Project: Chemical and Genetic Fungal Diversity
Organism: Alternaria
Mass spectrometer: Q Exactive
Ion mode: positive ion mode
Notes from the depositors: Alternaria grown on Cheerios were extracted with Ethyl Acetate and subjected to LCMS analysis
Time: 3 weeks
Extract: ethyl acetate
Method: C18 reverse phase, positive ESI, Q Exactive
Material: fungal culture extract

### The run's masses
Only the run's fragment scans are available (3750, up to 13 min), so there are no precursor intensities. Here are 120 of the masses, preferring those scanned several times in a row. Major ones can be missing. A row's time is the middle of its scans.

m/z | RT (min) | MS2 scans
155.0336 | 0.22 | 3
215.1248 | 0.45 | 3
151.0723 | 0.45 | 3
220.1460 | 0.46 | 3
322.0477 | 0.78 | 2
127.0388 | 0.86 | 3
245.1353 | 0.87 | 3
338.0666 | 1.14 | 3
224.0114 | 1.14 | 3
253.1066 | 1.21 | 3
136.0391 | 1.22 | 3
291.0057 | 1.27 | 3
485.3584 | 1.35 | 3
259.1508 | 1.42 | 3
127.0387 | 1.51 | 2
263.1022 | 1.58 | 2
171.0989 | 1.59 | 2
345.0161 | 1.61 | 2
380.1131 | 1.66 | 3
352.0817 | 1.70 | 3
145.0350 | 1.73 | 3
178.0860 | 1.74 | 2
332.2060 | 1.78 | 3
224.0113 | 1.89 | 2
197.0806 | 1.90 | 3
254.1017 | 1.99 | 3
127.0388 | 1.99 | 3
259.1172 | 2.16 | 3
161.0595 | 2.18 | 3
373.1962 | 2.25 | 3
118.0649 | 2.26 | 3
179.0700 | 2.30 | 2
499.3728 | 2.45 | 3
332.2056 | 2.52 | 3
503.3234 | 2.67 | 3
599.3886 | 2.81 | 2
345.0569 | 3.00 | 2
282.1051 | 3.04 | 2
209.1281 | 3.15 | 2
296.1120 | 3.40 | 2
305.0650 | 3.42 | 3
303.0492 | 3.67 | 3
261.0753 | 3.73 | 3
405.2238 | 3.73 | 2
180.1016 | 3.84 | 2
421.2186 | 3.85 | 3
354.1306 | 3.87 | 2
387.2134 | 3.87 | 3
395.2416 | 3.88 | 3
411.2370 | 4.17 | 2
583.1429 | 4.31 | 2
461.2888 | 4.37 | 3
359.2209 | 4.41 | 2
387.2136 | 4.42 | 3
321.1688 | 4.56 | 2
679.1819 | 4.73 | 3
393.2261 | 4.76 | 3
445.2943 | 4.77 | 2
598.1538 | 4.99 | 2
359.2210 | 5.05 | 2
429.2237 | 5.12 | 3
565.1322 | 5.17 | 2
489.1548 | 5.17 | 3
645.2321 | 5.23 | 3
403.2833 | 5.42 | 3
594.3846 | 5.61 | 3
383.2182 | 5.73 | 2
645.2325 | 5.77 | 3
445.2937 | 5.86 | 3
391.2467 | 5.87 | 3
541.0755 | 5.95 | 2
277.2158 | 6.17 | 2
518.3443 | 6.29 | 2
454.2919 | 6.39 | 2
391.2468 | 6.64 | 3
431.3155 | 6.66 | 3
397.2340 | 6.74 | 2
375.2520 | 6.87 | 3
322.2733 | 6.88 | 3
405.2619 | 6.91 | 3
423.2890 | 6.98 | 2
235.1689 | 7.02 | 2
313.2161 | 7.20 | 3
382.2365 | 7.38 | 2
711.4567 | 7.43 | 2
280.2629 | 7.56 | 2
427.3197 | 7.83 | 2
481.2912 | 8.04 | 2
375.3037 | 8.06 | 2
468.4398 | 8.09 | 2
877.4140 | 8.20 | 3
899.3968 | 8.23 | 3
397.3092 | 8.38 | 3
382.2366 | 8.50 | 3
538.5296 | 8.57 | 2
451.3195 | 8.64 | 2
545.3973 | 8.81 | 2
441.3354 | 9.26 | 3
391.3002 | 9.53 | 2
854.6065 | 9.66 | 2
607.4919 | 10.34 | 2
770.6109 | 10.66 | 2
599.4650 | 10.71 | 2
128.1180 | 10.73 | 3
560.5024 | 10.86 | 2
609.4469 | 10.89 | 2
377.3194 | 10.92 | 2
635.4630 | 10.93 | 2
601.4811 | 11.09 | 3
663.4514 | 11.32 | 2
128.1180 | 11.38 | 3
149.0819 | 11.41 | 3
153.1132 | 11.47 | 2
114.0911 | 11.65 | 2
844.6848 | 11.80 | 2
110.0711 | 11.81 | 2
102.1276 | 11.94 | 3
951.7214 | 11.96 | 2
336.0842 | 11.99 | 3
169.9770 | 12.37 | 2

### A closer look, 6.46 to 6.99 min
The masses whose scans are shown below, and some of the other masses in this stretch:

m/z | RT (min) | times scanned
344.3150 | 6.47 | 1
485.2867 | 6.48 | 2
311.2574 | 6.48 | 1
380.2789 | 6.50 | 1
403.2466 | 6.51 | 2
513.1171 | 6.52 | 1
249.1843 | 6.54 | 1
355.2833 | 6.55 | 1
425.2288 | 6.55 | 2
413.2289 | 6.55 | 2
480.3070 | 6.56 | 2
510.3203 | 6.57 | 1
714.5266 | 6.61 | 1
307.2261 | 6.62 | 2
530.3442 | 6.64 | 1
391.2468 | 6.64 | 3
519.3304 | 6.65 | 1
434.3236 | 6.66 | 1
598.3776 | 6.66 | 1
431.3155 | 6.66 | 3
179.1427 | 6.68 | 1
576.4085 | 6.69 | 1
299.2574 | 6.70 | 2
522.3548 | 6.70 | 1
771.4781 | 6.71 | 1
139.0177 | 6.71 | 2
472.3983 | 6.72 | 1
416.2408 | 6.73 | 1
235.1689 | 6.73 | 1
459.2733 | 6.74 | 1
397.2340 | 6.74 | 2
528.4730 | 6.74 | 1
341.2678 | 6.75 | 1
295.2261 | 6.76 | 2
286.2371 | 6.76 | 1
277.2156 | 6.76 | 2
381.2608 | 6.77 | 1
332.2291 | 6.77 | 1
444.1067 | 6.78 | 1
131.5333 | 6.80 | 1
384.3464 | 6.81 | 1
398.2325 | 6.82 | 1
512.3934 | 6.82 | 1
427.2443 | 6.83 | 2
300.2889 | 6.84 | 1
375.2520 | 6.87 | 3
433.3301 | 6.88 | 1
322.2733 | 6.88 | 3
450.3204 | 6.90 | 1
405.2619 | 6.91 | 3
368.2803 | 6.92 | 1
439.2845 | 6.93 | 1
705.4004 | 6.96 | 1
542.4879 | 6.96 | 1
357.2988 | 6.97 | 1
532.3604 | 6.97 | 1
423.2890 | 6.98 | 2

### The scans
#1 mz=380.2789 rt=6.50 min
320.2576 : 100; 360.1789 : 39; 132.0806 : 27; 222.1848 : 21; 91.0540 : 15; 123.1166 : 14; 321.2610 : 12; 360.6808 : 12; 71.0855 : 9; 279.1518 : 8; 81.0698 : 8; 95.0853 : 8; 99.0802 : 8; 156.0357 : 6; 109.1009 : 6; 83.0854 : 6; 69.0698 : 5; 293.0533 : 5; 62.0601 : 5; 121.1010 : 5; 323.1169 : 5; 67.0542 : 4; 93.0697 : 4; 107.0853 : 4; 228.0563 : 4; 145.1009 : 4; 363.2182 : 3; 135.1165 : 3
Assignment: The ion is C22H38NO4+. Estimated probability 0.98.
Peaks:
- 62.0601: C2H8NO+
- 67.0542: C5H7+
- 69.0698: C5H9+
- 71.0855: C5H11+
- 81.0698: C6H9+
- 83.0854: C6H11+
- 91.0540: C7H7+
- 95.0853: C7H11+
- 99.0802: C6H11O+
- 109.1009: C8H13+
- 123.1166: C9H15+
- 132.0806: C9H10N+
- 222.1848: C14H24NO+
- 320.2576: C20H34NO2+ (loss of C2H4O2)

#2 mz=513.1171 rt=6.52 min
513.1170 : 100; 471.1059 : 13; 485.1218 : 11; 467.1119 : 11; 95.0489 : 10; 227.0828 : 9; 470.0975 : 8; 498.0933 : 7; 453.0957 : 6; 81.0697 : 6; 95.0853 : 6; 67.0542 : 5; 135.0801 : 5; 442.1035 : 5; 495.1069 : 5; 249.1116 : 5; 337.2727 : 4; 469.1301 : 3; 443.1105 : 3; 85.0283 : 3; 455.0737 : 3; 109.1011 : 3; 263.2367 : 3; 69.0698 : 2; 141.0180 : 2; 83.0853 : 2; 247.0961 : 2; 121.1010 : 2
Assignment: The ion is C29H21O9+. Estimated probability 0.93.
Peaks:
- 67.0542: C5H7+
- 69.0698: C5H9+
- 81.0697: C6H9+
- 85.0283: C4H5O2+
- 95.0489: C6H7O+
- 135.0801: C9H11O+
- 141.0180: C6H5O4+
- 442.1035: C26H18O7+•
- 443.1105: C26H19O7+ (loss of C3H2O2)
- 453.0957: C27H17O7+ (loss of C2H4O2)
- 455.0737: C26H15O8+ (loss of C3H6O)
- 467.1119: C28H19O7+ (loss of CH2O2)
- 470.0975: C27H18O8+•
- 471.1059: C27H19O8+ (loss of C2H2O)
- 485.1218: C28H21O8+ (loss of CO)
- 495.1069: C29H19O8+ (loss of H2O)
- 498.0933: C28H18O9+•
- 513.1170: C29H21O9+ precursor

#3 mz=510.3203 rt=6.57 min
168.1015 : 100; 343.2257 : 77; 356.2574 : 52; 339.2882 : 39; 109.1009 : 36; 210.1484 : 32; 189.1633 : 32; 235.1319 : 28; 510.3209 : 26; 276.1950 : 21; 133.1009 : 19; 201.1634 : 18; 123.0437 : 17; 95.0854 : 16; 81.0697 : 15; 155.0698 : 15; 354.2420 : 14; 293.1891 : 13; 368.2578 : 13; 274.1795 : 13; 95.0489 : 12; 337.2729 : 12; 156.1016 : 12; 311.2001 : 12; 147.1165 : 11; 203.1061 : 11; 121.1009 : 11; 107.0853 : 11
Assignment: Ion formula probably C31H44NO5+. Estimated probability 0.79.
Peaks:
- 81.0697: C6H9+
- 95.0489: C6H7O+
- 95.0854: C7H11+
- 107.0853: C8H11+
- 109.1009: C8H13+
- 123.0437: C7H7O2+
- 133.1009: C10H13+
- 147.1165: C11H15+
- 155.0698: C8H11O3+
- 156.1016: C8H14NO2+
- 168.1015: C9H14NO2+
- 189.1633: C14H21+
- 201.1634: C15H21+
- 203.1061: C13H15O2+
- 210.1484: C12H20NO2+
- 235.1319: C14H19O3+
- 274.1795: C17H24NO2+
- 276.1950: C17H26NO2+
- 293.1891: C21H25O+
- 311.2001: C21H27O2+
- 337.2729: C21H37O3+
- 339.2882: C21H39O3+
- 343.2257: C22H31O3+
- 354.2420: C23H32NO2+
- 356.2574: C23H34NO2+
- 368.2578: C24H34NO2+
- 510.3209: C31H44NO5+ precursor

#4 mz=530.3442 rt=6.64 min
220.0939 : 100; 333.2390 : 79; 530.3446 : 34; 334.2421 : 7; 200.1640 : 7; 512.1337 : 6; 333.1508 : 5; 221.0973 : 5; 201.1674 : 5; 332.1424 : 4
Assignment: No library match. Candidate ion formulas, none certain: C29H49NNaO6+, score 0.23.

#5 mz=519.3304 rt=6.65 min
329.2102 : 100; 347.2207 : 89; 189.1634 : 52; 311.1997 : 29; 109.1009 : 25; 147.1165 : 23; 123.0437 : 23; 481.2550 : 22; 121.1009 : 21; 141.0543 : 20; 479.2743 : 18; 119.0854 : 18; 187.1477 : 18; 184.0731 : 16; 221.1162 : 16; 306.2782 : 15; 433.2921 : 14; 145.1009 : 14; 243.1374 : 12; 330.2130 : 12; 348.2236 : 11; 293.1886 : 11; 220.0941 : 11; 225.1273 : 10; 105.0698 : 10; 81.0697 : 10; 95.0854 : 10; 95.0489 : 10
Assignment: Ion formula probably C30H47O7+. Estimated probability 0.84.
Peaks:
- 81.0697: C6H9+
- 95.0489: C6H7O+
- 95.0854: C7H11+
- 105.0698: C8H9+
- 109.1009: C8H13+
- 119.0854: C9H11+
- 123.0437: C7H7O2+
- 141.0543: C7H9O3+
- 145.1009: C11H13+
- 147.1165: C11H15+
- 187.1477: C14H19+
- 189.1634: C14H21+
- 221.1162: C13H17O3+
- 225.1273: C16H17O+
- 243.1374: C16H19O2+
- 311.1997: C21H27O2+
- 329.2102: C21H29O3+
- 347.2207: C21H31O4+

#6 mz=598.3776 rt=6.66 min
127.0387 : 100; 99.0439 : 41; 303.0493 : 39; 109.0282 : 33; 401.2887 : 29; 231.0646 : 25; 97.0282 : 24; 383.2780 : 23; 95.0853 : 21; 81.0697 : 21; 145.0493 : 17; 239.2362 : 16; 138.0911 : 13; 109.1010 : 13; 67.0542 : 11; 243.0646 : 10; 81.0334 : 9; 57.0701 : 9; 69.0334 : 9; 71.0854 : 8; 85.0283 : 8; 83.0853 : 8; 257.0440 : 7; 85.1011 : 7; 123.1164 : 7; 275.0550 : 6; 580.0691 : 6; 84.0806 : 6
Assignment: Ion C28H56NO12+, likely [M+NH4]+ of C28H52O12; structure open. Estimated probability 0.97.
Peaks:
- 57.0701: C4H9+
- 67.0542: C5H7+
- 69.0334: C4H5O+
- 71.0854: C5H11+
- 81.0334: C5H5O+
- 81.0697: C6H9+
- 83.0853: C6H11+
- 85.0283: C4H5O2+
- 85.1011: C6H13+
- 95.0853: C7H11+
- 97.0282: C5H5O2+
- 99.0439: C5H7O2+
- 109.0282: C6H5O2+
- 109.1010: C8H13+
- 123.1164: C9H15+
- 127.0387: C6H7O3+
- 145.0493: C6H9O4+
- 231.0646: C13H11O4+
- 239.2362: C16H31O+
- 243.0646: C14H11O4+
- 257.0440: C14H9O5+
- 275.0550: C14H11O6+
- 401.2887: C22H41O6+

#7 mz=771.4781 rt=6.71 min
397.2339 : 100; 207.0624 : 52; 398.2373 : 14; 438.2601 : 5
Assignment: Ion formula probably C46H68NaO8+. Estimated probability 0.86.
Peaks:
- 207.0624: C9H12NaO4+
- 397.2339: C23H34NaO4+

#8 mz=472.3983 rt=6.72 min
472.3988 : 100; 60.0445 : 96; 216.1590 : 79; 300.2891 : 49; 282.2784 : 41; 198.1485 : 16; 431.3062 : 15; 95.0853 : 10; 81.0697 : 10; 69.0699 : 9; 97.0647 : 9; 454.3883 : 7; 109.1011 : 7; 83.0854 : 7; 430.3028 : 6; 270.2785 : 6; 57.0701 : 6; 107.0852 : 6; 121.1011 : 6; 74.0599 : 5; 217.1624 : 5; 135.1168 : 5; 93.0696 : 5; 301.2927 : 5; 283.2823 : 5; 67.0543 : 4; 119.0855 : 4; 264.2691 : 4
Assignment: A weak lead: Cer 27:1;O4, C27H53NO5, [M+H]+. Estimated probability 0.68.
Peaks:
- 57.0701: C4H9+
- 60.0445: C2H6NO+
- 67.0543: C5H7+
- 69.0699: C5H9+
- 74.0599: C3H8NO+
- 81.0697: C6H9+
- 83.0854: C6H11+
- 93.0696: C7H9+
- 95.0853: C7H11+
- 97.0647: C6H9O+
- 107.0852: C8H11+
- 109.1011: C8H13+
- 119.0855: C9H11+
- 135.1168: C10H15+
- 198.1485: C11H20NO2+
- 216.1590: C11H22NO3+
- 270.2785: C17H36NO+
- 282.2784: C18H36NO+
- 300.2891: C18H38NO2+
- 454.3883: C27H52NO4+ (loss of H2O)
- 472.3988: C27H54NO5+ precursor

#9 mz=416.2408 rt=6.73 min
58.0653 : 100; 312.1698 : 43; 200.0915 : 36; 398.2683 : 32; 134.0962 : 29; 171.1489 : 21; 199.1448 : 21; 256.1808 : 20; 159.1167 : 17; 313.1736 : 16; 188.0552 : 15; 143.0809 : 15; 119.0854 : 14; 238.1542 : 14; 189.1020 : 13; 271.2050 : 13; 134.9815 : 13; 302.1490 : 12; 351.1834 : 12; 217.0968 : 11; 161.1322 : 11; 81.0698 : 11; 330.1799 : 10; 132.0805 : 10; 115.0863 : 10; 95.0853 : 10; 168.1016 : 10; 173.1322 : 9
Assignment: Ion C24H34NO5+, likely [M+H]+ of C24H33NO5; structure open. A better scan would help confirm this. Estimated probability 0.81.
Peaks:
- 58.0653: C3H8N+
- 81.0698: C6H9+
- 95.0853: C7H11+
- 119.0854: C9H11+
- 132.0805: C9H10N+
- 134.0962: C9H12N+
- 159.1167: C12H15+
- 161.1322: C12H17+
- 168.1016: C9H14NO2+
- 173.1322: C13H17+
- 188.0552: C7H10NO5+
- 200.0915: C9H14NO4+
- 256.1808: C18H24O+•
- 271.2050: C19H27O+

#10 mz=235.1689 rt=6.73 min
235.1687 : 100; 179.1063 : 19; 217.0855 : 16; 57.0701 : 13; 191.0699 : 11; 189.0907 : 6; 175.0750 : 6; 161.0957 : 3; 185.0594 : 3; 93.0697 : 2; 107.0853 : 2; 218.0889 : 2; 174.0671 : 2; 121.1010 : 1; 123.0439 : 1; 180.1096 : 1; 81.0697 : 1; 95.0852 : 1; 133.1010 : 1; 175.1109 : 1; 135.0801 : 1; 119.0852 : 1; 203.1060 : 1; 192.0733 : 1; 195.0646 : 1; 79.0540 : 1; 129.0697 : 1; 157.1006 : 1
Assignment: Ion C15H23O2+, likely [M+H]+ of C15H22O2; structure open.

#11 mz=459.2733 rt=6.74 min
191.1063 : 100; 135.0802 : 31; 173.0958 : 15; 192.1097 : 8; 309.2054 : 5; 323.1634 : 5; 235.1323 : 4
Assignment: Likely CCCCOCCOCC(O)COc1ccc(C(C)(C)c2ccc(OCC3CO3)cc2)cc1 (C27H38O6, [M+H]+). Estimated probability 0.71. Class: Benzene and substituted derivatives.
Peaks:
- 135.0802: C9H11O+
- 173.0958: C12H13O+
- 191.1063: C12H15O2+ (piece *C(C)(C)c1ccc(OCC2CO2)cc1)
- 235.1323: C14H19O3+
- 309.2054: C18H29O4+ (piece *C(C)(C)c1ccc(OCC(O)COCCOCCCC)cc1)
Chance of each structure for C27H38O6 [M+H]+:
- CCCCOCCOCC(O)COc1ccc(C(C)(C)c2ccc(OCC3CO3)cc2)cc1 0.71
- not listed 0.29

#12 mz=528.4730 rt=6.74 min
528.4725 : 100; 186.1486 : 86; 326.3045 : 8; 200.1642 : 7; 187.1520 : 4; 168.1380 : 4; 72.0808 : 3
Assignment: Ion formula probably C30H62N3O4+. Estimated probability 0.56.
Peaks:
- 168.1380: C10H18NO+
- 186.1486: C10H20NO2+
- 200.1642: C11H22NO2+
- 326.3045: C20H40NO2+
- 528.4725: C30H62N3O4+ precursor

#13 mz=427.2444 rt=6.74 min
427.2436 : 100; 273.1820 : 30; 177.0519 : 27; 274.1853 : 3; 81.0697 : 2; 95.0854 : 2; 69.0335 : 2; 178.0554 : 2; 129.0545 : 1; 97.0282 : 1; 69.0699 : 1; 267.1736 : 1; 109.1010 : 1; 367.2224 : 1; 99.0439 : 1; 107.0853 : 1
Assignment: Ion C24H36NaO5+, likely [M+Na]+ of C24H36O5; structure open. Estimated probability 0.88.
Peaks:
- 69.0335: C4H5O+
- 81.0697: C6H9+
- 95.0854: C7H11+
- 97.0282: C5H5O2+
- 129.0545: C6H9O3+
- 177.0519: C8H10NaO3+
- 273.1820: C16H26NaO2+
- 427.2436: C24H36NaO5+ precursor

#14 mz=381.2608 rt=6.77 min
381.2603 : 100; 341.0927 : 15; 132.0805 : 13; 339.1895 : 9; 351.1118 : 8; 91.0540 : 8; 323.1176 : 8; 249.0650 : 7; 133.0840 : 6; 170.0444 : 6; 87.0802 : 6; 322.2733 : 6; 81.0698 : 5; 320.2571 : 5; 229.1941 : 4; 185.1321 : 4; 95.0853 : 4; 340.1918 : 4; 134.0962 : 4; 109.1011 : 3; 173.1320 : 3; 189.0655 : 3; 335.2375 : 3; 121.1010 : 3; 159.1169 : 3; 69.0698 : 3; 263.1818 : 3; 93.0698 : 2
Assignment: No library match. No formula scored well. Small ions: 173.1320 C13H17+, 170.0444 C7H8NO4+, 159.1169 C12H15+, 134.0962 C9H12N+, 132.0805 C9H10N+, 109.1011 C8H13+, 95.0853 C7H11+, 93.0698 C7H9+, 91.0540 C7H7+, 87.0802 C5H11O+, 81.0698 C6H9+, 69.0698 C5H9+. Possible markers: 91.0540 (benzyl or tropylium).

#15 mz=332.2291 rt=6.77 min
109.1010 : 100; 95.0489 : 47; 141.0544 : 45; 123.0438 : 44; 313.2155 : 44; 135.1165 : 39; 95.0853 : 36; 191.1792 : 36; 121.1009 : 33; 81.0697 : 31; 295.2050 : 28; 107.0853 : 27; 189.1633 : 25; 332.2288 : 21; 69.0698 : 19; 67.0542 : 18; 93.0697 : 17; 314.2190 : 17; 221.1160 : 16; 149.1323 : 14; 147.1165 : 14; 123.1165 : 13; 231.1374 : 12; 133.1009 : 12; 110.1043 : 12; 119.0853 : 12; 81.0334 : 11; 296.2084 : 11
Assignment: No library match. No formula scored well. Small ions: 149.1323 C11H17+, 147.1165 C11H15+, 135.1165 C10H15+, 133.1009 C10H13+, 123.1165 C9H15+, 123.0438 C7H7O2+, 119.0853 C9H11+, 109.1010 C8H13+, 107.0853 C8H11+, 95.0853 C7H11+, 95.0489 C6H7O+, 93.0697 C7H9+, 81.0697 C6H9+, 81.0334 C5H5O+, 69.0698 C5H9+, 67.0542 C5H7+.

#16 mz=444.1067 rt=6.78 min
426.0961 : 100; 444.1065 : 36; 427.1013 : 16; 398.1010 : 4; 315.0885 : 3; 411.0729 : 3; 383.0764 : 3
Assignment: Ion C25H18NO7+, likely [M+H]+ of C25H17NO7; structure open. Estimated probability 0.74.
Peaks:
- 426.0961: C25H16NO6+ (loss of H2O)
- 444.1065: C25H18NO7+ precursor
Chance of each structure for C25H17NO7 [M+H]+:
- COc1ccc2c3c(n(-c4ccc(O)c(C(=O)O)c4)c(=O)c2c1OC)-c1ccccc1C3=O 0.35
- not listed 0.65

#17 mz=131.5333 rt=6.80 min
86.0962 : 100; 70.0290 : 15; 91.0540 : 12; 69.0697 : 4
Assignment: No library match. No formula scored well.

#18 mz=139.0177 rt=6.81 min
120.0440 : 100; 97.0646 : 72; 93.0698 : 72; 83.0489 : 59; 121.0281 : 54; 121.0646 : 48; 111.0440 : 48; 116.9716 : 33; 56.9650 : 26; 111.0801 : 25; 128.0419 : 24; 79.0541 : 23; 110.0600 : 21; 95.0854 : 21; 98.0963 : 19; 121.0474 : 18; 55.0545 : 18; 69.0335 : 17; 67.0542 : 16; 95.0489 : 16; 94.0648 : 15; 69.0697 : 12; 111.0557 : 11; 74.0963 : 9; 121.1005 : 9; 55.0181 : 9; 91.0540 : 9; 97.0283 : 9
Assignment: Likely calcium adduct ion: CaC4H7N2O+. A better scan would help confirm this. Estimated probability 0.77.

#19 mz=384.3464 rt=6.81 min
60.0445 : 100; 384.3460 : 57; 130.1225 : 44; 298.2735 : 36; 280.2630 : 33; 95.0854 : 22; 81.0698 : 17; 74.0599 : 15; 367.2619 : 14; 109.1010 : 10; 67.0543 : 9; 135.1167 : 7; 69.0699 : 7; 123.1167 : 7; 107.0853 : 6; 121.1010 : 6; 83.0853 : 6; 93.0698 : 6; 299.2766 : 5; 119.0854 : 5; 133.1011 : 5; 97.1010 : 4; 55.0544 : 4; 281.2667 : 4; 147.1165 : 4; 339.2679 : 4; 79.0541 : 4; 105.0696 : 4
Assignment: A weak lead: Cer 23:1;O2, C23H45NO3, [M+H]+. Estimated probability 0.53.
Peaks:
- 55.0544: C4H7+
- 60.0445: C2H6NO+
- 67.0543: C5H7+
- 69.0699: C5H9+
- 74.0599: C3H8NO+
- 81.0698: C6H9+
- 83.0853: C6H11+
- 93.0698: C7H9+
- 95.0854: C7H11+
- 97.1010: C7H13+
- 107.0853: C8H11+
- 109.1010: C8H13+
- 119.0854: C9H11+
- 123.1167: C9H15+
- 130.1225: C7H16NO+
- 133.1011: C10H13+
- 135.1167: C10H15+
- 147.1165: C11H15+
- 280.2630: C18H34NO+
- 298.2735: C18H36NO2+ (loss of C5H10O)
- 384.3460: C23H46NO3+ precursor

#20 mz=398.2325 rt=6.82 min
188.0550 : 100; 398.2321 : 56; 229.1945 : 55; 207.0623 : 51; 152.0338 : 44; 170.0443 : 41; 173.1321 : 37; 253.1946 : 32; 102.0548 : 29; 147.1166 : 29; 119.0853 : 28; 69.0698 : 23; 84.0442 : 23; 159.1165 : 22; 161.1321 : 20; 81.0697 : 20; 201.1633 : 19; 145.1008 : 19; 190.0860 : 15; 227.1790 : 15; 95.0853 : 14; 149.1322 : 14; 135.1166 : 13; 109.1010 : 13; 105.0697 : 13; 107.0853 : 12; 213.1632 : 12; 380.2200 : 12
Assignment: Ion C24H32NO4+, likely [M+H]+ of C24H31NO4; structure open. Estimated probability 0.90. Class: Pyrrolines.
Peaks:
- 69.0698: C5H9+
- 81.0697: C6H9+
- 84.0442: C4H6NO+
- 95.0853: C7H11+
- 102.0548: C4H8NO2+
- 105.0697: C8H9+
- 107.0853: C8H11+
- 109.1010: C8H13+
- 119.0853: C9H11+
- 135.1166: C10H15+
- 145.1008: C11H13+
- 147.1166: C11H15+
- 149.1322: C11H17+
- 152.0338: C7H6NO3+
- 159.1165: C12H15+
- 161.1321: C12H17+
- 170.0443: C7H8NO4+
- 173.1321: C13H17+
- 190.0860: C11H12NO2+
- 201.1633: C15H21+
- 213.1632: C16H21+
- 227.1790: C17H23+
- 229.1945: C17H25+
- 253.1946: C19H25+
- 380.2200: C24H30NO3+ (loss of H2O)
- 398.2321: C24H32NO4+ precursor
Chance of each structure for C24H31NO4 [M+H]+:
- Altercrasin E, CC=CC1C=C2C=CC3CC(C)CCC3C2(C)C(=O)C12C(=O)NC(C(C)O)C2=O 0.15
- CC=CC=CC1C=CC2CC(C)C=CC2C1(C)C(O)=C1C(=O)NC(C(C)O)C1=O (in silico) 0.10
- not listed 0.75

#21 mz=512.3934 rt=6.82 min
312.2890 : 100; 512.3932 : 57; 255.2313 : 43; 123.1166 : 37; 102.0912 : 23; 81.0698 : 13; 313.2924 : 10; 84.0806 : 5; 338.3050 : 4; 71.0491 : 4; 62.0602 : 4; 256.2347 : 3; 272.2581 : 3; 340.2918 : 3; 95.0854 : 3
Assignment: Ion C29H54NO6+, likely [M+H]+ of C29H53NO6; structure open. Estimated probability 0.76.
Peaks:
- 71.0491: C4H7O+
- 81.0698: C6H9+
- 84.0806: C5H10N+
- 102.0912: C5H12NO+
- 123.1166: C9H15+
- 255.2313: C16H31O2+
- 312.2890: C19H38NO2+
- 338.3050: C21H40NO2+
- 512.3932: C29H54NO6+ precursor
Chance of each structure for C29H53NO6 [M+H]+:
- CCCCCCCCCCCCCC(=O)OCCN1C(C)(C)CC(OC(=O)CCC(=O)O)CC1(C)C (in silico) 0.17
- not listed 0.83

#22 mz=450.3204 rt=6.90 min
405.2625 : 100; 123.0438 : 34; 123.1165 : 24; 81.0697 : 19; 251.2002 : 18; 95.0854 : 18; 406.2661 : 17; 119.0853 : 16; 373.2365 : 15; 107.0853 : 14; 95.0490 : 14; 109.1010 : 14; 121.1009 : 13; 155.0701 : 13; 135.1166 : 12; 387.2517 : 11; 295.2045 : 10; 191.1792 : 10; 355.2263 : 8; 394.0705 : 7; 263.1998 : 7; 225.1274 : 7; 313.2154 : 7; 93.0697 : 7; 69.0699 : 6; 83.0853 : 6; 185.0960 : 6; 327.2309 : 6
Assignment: Ion C26H44NO5+, likely [M+NH4]+ of C26H40O5; structure open. Estimated probability 0.95.
Peaks:
- 69.0699: C5H9+
- 81.0697: C6H9+
- 83.0853: C6H11+
- 93.0697: C7H9+
- 95.0490: C6H7O+
- 95.0854: C7H11+
- 107.0853: C8H11+
- 109.1010: C8H13+
- 119.0853: C9H11+
- 123.0438: C7H7O2+
- 123.1165: C9H15+
- 135.1166: C10H15+
- 155.0701: C8H11O3+
- 185.0960: C13H13O+
- 191.1792: C14H23+
- 225.1274: C16H17O+
- 251.2002: C16H27O2+
- 263.1998: C17H27O2+
- 355.2263: C23H31O3+
- 373.2365: C23H33O4+
- 387.2517: C24H35O4+
- 405.2625: C24H37O5+ (loss of C2H7N)

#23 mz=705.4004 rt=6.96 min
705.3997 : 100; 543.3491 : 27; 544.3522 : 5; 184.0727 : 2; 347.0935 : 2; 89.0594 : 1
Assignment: Ion C33H62NaO14+, likely [M+Na]+ of C33H62O14; structure open. Estimated probability 0.98. Class: Glycerolipids.
Peaks:
- 89.0594: C4H9O2+
- 347.0935: C12H20NaO10+
- 543.3491: C27H52NaO9+
- 705.3997: C33H62NaO14+ precursor

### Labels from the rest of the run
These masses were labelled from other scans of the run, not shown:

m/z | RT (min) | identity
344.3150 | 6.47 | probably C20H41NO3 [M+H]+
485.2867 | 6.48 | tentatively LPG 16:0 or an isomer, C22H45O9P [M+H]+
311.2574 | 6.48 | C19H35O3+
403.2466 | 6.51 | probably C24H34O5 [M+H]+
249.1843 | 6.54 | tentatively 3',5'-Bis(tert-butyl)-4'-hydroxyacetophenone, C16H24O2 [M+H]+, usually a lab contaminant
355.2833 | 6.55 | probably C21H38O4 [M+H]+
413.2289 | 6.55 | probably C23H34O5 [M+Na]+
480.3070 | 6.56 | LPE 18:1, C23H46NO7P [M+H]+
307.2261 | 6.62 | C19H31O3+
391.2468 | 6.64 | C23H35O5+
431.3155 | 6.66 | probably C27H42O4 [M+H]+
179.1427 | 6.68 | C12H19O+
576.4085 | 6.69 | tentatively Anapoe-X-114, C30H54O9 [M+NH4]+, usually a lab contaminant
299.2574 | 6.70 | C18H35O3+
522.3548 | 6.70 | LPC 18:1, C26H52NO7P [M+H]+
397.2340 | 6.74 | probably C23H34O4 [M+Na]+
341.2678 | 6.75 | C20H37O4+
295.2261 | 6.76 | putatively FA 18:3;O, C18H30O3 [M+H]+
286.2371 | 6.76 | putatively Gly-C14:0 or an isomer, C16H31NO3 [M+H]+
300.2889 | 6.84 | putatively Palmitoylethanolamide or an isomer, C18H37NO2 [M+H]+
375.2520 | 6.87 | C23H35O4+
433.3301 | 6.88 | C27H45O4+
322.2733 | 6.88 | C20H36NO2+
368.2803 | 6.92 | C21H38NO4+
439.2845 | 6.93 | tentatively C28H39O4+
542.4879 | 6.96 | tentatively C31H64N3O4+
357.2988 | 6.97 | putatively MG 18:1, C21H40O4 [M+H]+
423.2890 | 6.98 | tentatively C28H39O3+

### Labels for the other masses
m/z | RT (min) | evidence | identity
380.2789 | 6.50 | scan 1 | C22H38NO4+
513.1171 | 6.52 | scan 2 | C29H21O9+
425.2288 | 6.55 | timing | probably [M+Na]+ of the molecule that gives 403.2466 (C24H34O5)
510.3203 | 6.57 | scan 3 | tentatively C31H44NO5+
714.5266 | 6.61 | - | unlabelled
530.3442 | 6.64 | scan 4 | unlabelled
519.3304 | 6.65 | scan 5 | tentatively C30H47O7+
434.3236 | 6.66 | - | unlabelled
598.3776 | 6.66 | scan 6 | probably C28H52O12 [M+NH4]+
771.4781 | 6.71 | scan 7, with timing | probably [2M+Na]+ of the molecule that gives 397.2340 (C23H34O4)
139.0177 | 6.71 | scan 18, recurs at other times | probably a calcium adduct ion (perhaps background, or a peak's tail)
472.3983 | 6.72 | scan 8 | tentatively Cer 27:1;O4, C27H53NO5 [M+H]+
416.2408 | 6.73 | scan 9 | probably C24H33NO5 [M+H]+
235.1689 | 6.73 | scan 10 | probably C15H22O2 [M+H]+
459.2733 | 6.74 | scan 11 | likely CCCCOCCOCC(O)COc1ccc(C(C)(C)c2ccc(OCC3CO3)cc2)cc1, C27H38O6 [M+H]+, usually a lab contaminant
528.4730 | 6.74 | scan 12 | tentatively C30H62N3O4+
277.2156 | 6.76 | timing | probably [M+H-H2O]+ of the molecule that gives 295.2261 (putatively FA 18:3;O)
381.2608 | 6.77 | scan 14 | unlabelled
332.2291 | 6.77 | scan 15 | unlabelled
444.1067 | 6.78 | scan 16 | probably C25H17NO7 [M+H]+
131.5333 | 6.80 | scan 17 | unlabelled
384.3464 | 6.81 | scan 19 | tentatively Cer 23:1;O2, C23H45NO3 [M+H]+
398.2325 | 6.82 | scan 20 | probably C24H31NO4 [M+H]+
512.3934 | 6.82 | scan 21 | probably C29H53NO6 [M+H]+
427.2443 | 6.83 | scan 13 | probably C24H36O5 [M+Na]+
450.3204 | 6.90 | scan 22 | probably C26H40O5 [M+NH4]+
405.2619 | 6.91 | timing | probably [M+H]+ of the molecule that gives 427.2443 (C24H36O5)
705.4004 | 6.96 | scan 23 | probably C33H62O14 [M+Na]+
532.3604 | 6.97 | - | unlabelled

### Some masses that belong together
- At 6.51 min, 2 masses probably come from one molecule, C24H34O5: 403.2466 [M+H]+ and 425.2288 [M+Na]+.
- At 6.74 min, 2 masses probably come from one molecule, C23H34O4: 397.2340 [M+Na]+ and 771.4781 [2M+Na]+.
- At 6.76 min, 2 masses probably come from one molecule, putatively FA 18:3;O (C18H30O3): 295.2261 [M+H]+ and 277.2156 [M+H-H2O]+.
- At 6.83 min, 2 masses probably come from one molecule, C24H36O5: 427.2443 [M+Na]+ and 405.2619 [M+H]+.